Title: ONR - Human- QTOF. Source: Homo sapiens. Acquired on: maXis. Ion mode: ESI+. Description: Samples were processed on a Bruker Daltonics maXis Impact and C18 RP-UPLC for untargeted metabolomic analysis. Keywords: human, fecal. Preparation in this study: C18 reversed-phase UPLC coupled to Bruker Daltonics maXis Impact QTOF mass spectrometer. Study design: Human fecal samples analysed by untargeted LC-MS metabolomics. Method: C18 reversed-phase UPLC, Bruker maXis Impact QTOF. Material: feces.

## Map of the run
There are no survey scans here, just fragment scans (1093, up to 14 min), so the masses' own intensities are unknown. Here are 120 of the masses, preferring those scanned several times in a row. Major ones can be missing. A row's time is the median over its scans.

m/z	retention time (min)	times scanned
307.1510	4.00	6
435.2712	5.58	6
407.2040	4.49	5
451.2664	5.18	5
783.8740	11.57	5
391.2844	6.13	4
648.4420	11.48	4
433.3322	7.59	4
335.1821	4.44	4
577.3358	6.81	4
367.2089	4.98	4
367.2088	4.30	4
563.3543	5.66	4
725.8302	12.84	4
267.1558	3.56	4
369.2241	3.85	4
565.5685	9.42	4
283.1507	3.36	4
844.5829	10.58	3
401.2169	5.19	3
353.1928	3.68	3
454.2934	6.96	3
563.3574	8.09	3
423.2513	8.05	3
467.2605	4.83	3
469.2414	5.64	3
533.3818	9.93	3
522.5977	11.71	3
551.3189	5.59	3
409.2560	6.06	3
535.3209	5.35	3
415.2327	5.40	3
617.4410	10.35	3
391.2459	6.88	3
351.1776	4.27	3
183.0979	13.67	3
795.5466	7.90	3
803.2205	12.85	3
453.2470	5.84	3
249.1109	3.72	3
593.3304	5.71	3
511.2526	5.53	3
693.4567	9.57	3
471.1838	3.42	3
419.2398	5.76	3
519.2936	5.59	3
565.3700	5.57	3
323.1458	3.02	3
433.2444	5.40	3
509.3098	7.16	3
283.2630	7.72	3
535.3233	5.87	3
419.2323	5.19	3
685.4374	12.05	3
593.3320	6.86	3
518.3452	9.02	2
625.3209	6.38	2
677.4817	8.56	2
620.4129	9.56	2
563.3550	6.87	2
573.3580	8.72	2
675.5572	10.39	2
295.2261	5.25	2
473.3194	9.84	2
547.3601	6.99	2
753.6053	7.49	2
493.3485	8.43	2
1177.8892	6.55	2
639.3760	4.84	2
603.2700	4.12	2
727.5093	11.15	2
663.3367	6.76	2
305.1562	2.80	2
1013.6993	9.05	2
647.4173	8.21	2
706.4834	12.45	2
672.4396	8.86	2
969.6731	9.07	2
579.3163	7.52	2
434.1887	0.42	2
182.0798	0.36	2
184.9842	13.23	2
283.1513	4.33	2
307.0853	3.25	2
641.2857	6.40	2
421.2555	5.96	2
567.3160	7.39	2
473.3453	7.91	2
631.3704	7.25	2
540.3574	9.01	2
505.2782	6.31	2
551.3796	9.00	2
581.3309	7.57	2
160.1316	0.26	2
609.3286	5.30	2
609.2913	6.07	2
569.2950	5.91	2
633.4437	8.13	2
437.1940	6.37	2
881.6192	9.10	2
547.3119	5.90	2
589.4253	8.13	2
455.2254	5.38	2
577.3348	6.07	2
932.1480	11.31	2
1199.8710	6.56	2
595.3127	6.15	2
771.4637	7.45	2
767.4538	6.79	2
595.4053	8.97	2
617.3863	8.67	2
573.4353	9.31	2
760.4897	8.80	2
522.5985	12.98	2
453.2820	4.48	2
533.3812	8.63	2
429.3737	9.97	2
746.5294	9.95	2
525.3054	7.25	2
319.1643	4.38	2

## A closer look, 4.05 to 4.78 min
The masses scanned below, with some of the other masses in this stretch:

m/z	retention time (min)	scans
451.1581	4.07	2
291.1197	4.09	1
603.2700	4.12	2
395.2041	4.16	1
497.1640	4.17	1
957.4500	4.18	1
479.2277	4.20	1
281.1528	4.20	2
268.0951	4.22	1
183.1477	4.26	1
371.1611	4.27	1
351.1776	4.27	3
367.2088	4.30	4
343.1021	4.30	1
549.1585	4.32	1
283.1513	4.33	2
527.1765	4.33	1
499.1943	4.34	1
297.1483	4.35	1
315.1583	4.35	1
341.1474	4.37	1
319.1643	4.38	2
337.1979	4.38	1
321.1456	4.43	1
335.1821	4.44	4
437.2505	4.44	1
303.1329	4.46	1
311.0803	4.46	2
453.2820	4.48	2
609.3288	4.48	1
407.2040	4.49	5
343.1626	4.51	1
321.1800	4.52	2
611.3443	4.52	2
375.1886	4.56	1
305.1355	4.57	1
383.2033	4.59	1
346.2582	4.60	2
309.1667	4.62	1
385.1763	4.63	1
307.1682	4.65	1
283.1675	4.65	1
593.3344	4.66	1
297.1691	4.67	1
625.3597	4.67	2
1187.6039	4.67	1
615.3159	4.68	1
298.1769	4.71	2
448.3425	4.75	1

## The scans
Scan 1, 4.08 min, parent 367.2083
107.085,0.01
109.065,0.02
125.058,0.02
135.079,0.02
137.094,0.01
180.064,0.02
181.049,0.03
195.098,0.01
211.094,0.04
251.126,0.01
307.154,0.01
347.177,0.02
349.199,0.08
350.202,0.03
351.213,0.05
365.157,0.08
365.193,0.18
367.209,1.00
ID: Best ion formula, uncertain: C18H32NaO6+. This scan alone may not settle the call.

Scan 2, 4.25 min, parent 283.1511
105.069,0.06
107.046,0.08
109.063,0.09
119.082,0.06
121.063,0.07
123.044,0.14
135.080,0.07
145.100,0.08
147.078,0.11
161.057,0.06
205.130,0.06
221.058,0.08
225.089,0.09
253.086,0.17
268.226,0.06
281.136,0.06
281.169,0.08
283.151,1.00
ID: Unassigned.

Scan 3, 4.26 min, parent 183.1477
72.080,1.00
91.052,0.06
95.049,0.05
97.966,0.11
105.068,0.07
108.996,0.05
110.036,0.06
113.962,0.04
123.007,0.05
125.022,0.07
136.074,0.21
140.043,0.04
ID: Candidate ion formulas, none certain: C10H19N2O+, score 0.18. Small ions: 72.080 C4H10N+.

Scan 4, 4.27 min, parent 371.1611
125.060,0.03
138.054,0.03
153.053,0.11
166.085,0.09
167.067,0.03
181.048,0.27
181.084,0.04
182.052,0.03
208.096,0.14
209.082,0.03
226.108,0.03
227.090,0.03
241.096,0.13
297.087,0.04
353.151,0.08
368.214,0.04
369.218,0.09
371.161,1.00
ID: Candidate ion formulas, none certain: C15H28N2NaO5S+, score 0.14.

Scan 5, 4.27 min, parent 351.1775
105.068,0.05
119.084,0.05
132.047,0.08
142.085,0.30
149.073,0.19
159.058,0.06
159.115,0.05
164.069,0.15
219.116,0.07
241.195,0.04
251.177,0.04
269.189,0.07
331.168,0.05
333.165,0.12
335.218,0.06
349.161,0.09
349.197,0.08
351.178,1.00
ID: Composition C17H28NaO6+; not identified further. This scan alone may not settle the call.

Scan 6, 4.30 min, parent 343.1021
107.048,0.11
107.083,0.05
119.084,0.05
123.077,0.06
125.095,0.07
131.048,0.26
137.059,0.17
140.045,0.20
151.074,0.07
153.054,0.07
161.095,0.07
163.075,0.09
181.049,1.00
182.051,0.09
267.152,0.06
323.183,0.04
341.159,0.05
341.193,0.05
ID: Ion C15H19O9+, likely [M+H]+ of C15H18O9; structure open.
Assigned peaks:
107.048 C7H7O+
119.084 C9H11+
125.095 C8H13O+
131.048 C9H7O+
137.059 C8H9O2+
151.074 C9H11O2+
153.054 C8H9O3+
161.095 C11H13O+
163.075 C10H11O2+
181.049 C9H9O4+

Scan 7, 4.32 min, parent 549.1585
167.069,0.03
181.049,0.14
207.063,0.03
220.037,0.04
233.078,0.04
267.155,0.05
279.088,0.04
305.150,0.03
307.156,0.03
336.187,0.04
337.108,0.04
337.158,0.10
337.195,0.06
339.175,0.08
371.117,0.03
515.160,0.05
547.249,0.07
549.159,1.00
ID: Best ion formula, uncertain: C24H30NaO13+. This scan alone may not settle the call.
Assigned peaks:
167.069 C9H11O3+
181.049 C9H9O4+
207.063 C11H11O4+
337.158 C16H26NaO6+
371.117 C13H23O12+
549.159 precursor

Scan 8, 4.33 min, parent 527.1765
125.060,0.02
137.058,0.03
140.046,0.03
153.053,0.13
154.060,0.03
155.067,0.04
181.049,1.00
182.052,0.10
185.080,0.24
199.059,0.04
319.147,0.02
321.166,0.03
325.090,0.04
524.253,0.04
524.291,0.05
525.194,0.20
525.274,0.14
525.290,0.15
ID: [M+H]+ of C24H30O13; a weak lead is COc1cc(C(=O)OCC2OC(Oc3cc(OC)c(OC)c(OC)c3)C(O)C(O)C2O)cc(OC)c1O or something close to it. Class: Tannins.
Candidates for C24H30O13 [M+H]+, with the chance of each:
COc1cc(C(=O)OCC2OC(Oc3cc(OC)c(OC)c(OC)c3)C(O)C(O)C2O)cc(OC)c1O 0.12
COc1cc(OC)c(OC2OC(COC(=O)c3cc(OC)c(O)c(OC)c3)C(O)C(O)C2O)c(OC)c1 (in silico) 0.04
not listed 0.84
Assigned peaks:
153.053 C8H9O3+
181.049 C9H9O4+
185.080 C9H13O4+
199.059 C9H11O5+

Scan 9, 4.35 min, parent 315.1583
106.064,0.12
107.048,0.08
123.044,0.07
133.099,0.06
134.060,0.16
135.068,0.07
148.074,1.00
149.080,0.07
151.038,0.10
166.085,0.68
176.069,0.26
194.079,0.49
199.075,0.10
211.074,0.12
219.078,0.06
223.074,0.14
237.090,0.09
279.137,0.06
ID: Composition C19H23O4+; not identified further. This scan alone may not settle the call. Much of the strong signal is not assigned to this ion.

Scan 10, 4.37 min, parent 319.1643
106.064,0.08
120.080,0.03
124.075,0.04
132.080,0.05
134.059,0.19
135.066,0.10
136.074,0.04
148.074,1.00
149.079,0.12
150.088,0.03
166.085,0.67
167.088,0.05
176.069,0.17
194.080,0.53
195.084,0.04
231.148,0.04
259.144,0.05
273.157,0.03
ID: Ion C17H23N2O4+, likely [M+H]+ of C17H22N2O4; structure open.
Assigned peaks:
106.064 C7H8N+
124.075 C7H10NO+
132.080 C9H10N+
134.059 C8H8NO+
136.074 C8H10NO+
148.074 C9H10NO+
166.085 C9H12NO2+
176.069 C10H10NO2+
194.080 C10H12NO3+
259.144 C15H19N2O2+ (C2H4O2 lost)

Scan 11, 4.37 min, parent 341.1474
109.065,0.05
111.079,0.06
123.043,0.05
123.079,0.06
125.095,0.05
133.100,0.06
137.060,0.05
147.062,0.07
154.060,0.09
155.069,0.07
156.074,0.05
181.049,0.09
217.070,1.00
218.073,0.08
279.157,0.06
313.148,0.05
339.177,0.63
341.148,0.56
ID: Appears at about the same time as scan 10, and together they fit one molecule, C17H22N2O4, as [M+H]+ there and [M+Na]+ here. That would make the ion C17H22N2NaO4+.
Assigned peaks:
109.065 C7H9O+
123.043 C7H7O2+
123.079 C8H11O+
125.095 C8H13O+
133.100 C10H13+
137.060 C8H9O2+
147.062 C6H11O4+
154.060 C9H9NNa+
155.069 C8H11O3+
181.049 C9H9O4+
313.148 C16H22N2NaO3+ (CO lost)
341.148 precursor

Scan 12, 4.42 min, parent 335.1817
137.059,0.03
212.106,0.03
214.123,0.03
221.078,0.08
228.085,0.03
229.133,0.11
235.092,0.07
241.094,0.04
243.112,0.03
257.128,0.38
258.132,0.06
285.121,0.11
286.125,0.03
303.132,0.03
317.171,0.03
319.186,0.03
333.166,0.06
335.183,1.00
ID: Best ion formula, uncertain: C17H28NaO5+. This scan alone may not settle the call.

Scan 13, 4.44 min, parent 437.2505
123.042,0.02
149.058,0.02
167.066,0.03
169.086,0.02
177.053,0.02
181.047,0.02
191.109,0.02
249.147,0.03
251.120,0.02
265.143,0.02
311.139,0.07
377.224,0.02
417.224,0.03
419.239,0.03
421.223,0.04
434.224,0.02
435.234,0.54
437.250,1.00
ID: Best ion formula, uncertain: C22H38NaO7+. This scan alone may not settle the call.

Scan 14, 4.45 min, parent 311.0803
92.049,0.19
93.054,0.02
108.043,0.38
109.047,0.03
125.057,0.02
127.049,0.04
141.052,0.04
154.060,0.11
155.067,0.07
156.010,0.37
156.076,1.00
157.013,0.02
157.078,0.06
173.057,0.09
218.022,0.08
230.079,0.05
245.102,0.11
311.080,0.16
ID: Likely Sulfadimethoxine, COc1cc(NS(=O)(=O)c2ccc(N)cc2)nc(OC)n1 (C12H14N4O4S, [M+H]+).
Candidates for C12H14N4O4S [M+H]+, with the chance of each:
Sulfadimethoxine, COc1cc(NS(=O)(=O)c2ccc(N)cc2)nc(OC)n1 0.79
sulphamoprine, COc1cc(OC)nc(NS(=O)(=O)c2ccc(N)cc2)n1 0.09
Sulfadoxine, COc1ncnc(NS(=O)(=O)c2ccc(N)cc2)c1OC 0.05
not listed 0.07
Assigned peaks:
92.049 C6H6N+
108.043 C6H6NO+
127.049 C5H7N2O2+
154.060 C6H8N3O2+
156.010 C6H6NO2S+
156.076 C6H10N3O2+
218.022 C6H8N3O4S+ (C6H7N lost)
245.102 C12H13N4O2+ (H2O2S lost)
311.080 precursor

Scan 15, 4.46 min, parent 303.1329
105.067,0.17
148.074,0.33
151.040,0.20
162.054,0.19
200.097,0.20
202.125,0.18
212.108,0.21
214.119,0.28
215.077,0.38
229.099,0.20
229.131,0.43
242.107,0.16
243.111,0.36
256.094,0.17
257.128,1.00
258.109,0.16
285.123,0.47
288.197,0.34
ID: Ion C16H19N2O4+, likely [M+H]+ of C16H18N2O4; structure open.
Assigned peaks:
148.074 C9H10NO+
162.054 C9H8NO2+
214.119 C14H16NO+ (C2H3NO3 lost)
229.131 C14H17N2O+ (C2H2O3 lost)
243.111 C14H15N2O2+ (C2H4O2 lost)
256.094 C15H14NO3+ (CH5NO lost)
257.128 C15H17N2O2+ (CH2O2 lost)
258.109 C15H16NO3+ (CH3NO lost)
285.123 C16H17N2O3+ (H2O lost)

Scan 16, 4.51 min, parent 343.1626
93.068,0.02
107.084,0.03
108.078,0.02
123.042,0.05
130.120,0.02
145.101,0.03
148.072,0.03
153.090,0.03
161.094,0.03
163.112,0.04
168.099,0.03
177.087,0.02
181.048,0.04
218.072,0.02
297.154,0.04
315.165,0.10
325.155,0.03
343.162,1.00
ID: Best ion formula, uncertain: C17H24N2NaO4+. This scan alone may not settle the call.
Assigned peaks:
107.084 C8H11+
130.120 C7H16NO+
145.101 C11H13+
148.072 C7H11NNaO+
153.090 C9H13O2+
161.094 C11H13O+
163.112 C11H15O+
181.048 C9H9O4+
297.154 C16H22N2NaO2+ (CH2O2 lost)
315.165 C16H24N2NaO3+ (CO lost)
343.162 precursor

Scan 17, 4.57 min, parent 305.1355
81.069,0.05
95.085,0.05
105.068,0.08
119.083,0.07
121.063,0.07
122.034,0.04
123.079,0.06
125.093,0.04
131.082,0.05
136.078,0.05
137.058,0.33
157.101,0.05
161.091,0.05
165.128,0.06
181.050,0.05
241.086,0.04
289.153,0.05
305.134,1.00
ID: Best ion formula, uncertain: C15H22NaO5+.
Assigned peaks:
81.069 C6H9+
95.085 C7H11+
125.093 C6H14NaO+
157.101 C12H13+
161.091 C9H14NaO+
181.050 C9H9O4+
305.134 precursor

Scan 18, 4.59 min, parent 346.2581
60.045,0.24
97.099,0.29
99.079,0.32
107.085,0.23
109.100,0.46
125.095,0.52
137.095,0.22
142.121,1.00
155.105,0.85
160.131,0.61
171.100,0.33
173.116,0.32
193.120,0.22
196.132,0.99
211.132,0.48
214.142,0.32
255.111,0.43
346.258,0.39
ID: Ion C18H36NO5+, likely [M+H]+ of C18H35NO5; structure open.
Assigned peaks:
60.045 C2H6NO+
97.099 C7H13+
99.079 C6H11O+
107.085 C8H11+
109.100 C8H13+
125.095 C8H13O+
137.095 C9H13O+
142.121 C8H16NO+
155.105 C9H15O2+
160.131 C8H18NO2+
171.100 C9H15O3+
173.116 C9H17O3+
214.142 C11H20NO3+
346.258 precursor

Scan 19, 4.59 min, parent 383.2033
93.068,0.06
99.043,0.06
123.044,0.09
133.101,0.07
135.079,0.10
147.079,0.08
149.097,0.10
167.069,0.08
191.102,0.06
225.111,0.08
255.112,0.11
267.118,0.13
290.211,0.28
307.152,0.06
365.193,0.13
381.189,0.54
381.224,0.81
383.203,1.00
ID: Best ion formula, uncertain: C18H32NaO7+. This scan alone may not settle the call.

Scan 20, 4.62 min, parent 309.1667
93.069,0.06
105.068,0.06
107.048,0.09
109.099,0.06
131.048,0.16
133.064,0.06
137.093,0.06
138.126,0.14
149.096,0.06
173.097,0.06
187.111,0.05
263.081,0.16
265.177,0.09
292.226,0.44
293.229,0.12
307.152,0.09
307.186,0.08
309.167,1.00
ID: Best ion formula, uncertain: C21H23O2+. What was isolated is the M+2 isotope of that ion.

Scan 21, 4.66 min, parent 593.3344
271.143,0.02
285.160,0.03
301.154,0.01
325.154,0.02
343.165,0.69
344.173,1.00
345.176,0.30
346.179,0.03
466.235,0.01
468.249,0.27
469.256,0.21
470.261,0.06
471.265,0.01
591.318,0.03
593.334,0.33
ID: Ion C33H45N4O6+, likely [M+H]+ of C33H44N4O6; structure open. Class: Tetrapyrroles and derivatives.
Candidates for C33H44N4O6 [M+H]+, with the chance of each:
CCC1=C(C)C(Cc2[nH]c(C=C3N=C(CC4NC(=O)C(C)C4CC)C(C)=C3CCC(=O)O)c(CCC(=O)O)c2C)NC1=O (in silico) 0.16
not listed 0.84
Assigned peaks:
344.173 C22H22N3O+
469.256 C28H37O6+
593.334 precursor

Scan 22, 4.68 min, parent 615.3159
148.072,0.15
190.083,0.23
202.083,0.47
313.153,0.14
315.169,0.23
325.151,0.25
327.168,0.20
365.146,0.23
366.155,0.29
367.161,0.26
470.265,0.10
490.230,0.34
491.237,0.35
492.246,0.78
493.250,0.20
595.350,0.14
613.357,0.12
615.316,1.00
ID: Comes out with scan 21, and the two masses fit one molecule, C33H44N4O6, as [M+H]+ there and [M+Na]+ here. [M+Na]+ of C33H44N4O6; best candidate, uncertain: Urobilinogen, CCC1=C(C)C(Cc2[nH]c(Cc3[nH]c(CC4NC(=O)C(C)=C4CC)c(C)c3CCC(=O)O)c(CCC(=O)O)c2C)NC1=O.
Candidates for C33H44N4O6 [M+Na]+, with the chance of each:
Urobilinogen, CCC1=C(C)C(Cc2[nH]c(Cc3[nH]c(CC4NC(=O)C(C)=C4CC)c(C)c3CCC(=O)O)c(CCC(=O)O)c2C)NC1=O 0.53
CCC1=C(C)C(Cc2[nH]c(Cc3[nH]c(CC4NC(=O)C(CC)=C4C)c(C)c3CCC(=O)O)c(CCC(=O)O)c2C)NC1=O 0.07
not listed 0.40
Assigned peaks:
148.072 C7H11NNaO+
366.155 C22H21N3NaO+
615.316 precursor

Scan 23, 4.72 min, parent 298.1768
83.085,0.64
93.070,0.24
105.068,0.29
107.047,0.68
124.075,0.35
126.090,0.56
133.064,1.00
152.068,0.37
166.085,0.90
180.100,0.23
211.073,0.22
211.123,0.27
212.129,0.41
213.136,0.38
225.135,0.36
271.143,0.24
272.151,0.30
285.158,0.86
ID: Small ions: 93.070 C7H9+, 83.085 C6H11+.

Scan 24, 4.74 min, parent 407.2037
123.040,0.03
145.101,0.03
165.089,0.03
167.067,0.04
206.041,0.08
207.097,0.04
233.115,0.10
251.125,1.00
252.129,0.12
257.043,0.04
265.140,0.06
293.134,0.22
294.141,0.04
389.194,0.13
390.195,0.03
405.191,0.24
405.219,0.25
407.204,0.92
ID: Best ion formula, uncertain: C20H32NaO7+.
Assigned peaks:
389.194 C20H30NaO6+ (H2O lost)
407.204 precursor

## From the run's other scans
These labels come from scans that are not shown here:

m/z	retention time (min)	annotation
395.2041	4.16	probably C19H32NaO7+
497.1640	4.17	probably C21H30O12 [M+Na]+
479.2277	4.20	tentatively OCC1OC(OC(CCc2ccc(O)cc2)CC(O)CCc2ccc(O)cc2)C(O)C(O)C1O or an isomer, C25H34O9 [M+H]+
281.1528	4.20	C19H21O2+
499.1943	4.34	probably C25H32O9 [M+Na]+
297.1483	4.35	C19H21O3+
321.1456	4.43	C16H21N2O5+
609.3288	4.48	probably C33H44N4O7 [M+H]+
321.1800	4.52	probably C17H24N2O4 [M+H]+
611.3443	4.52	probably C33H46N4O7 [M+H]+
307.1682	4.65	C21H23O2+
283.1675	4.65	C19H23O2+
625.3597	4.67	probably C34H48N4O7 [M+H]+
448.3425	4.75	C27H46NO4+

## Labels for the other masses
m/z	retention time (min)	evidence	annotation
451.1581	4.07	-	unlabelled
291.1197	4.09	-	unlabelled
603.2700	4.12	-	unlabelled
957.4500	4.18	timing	probably [2M+H]+ of the molecule that gives 479.2277 (C25H34O9)
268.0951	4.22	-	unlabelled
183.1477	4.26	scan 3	unlabelled
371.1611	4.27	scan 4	unlabelled
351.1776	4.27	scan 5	probably C17H28NaO6+
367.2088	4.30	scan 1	tentatively C18H32NaO6+
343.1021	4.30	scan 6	probably C15H18O9 [M+H]+
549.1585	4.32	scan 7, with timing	probably [M+Na]+ of the molecule that gives 527.1765 (C24H30O13)
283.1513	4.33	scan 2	unlabelled
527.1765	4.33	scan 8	tentatively COc1cc(C(=O)OCC2OC(Oc3cc(OC)c(OC)c(OC)c3)C(O)C(O)C2O)cc(OC)c1O or an isomer, C24H30O13 [M+H]+
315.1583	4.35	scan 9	probably C19H23O4+ (the spectrum may be mixed)
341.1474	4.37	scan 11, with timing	probably [M+Na]+ of the molecule that gives 319.1643 (C17H22N2O4)
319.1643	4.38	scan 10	probably C17H22N2O4 [M+H]+
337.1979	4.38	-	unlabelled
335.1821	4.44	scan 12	tentatively C17H28NaO5+
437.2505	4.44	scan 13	tentatively C22H38NaO7+
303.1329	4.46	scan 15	probably C16H18N2O4 [M+H]+
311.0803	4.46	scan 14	likely Sulfadimethoxine, C12H14N4O4S [M+H]+, often an added standard
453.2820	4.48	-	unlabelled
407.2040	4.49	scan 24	tentatively C20H32NaO7+
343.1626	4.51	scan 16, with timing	probably [M+Na]+ of the molecule that gives 321.1800 (C17H24N2O4)
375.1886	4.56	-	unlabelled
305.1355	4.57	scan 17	tentatively C15H22NaO5+
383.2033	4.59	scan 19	tentatively C18H32NaO7+
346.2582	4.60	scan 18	probably C18H35NO5 [M+H]+
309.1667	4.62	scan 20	perhaps an isotope peak of C21H23O2+
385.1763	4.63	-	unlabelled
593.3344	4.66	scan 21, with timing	probably [M+H]+ of the molecule that gives 615.3159 (tentatively Urobilinogen)
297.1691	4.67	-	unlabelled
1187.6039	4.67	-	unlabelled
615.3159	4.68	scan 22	tentatively Urobilinogen, C33H44N4O6 [M+Na]+
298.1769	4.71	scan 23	unlabelled

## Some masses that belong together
- At 4.20 min, 2 masses probably come from one molecule, tentatively OCC1OC(OC(CCc2ccc(O)cc2)CC(O)CCc2ccc(O)cc2)C(O)C(O)C1O or an isomer (C25H34O9): 479.2277 [M+H]+ and 957.4500 [2M+H]+.
- At 4.33 min, 2 masses probably come from one molecule, tentatively COc1cc(C(=O)OCC2OC(Oc3cc(OC)c(OC)c(OC)c3)C(O)C(O)C2O)cc(OC)c1O or an isomer (C24H30O13): 527.1765 [M+H]+ and 549.1585 [M+Na]+.
- At 4.38 min, 2 masses probably come from one molecule, C17H22N2O4: 319.1643 [M+H]+ and 341.1474 [M+Na]+.
- At 4.52 min, 2 masses probably come from one molecule, C17H24N2O4: 321.1800 [M+H]+ and 343.1626 [M+Na]+.
- At 4.68 min, 2 masses probably come from one molecule, tentatively Urobilinogen (C33H44N4O6): 615.3159 [M+Na]+ and 593.3344 [M+H]+.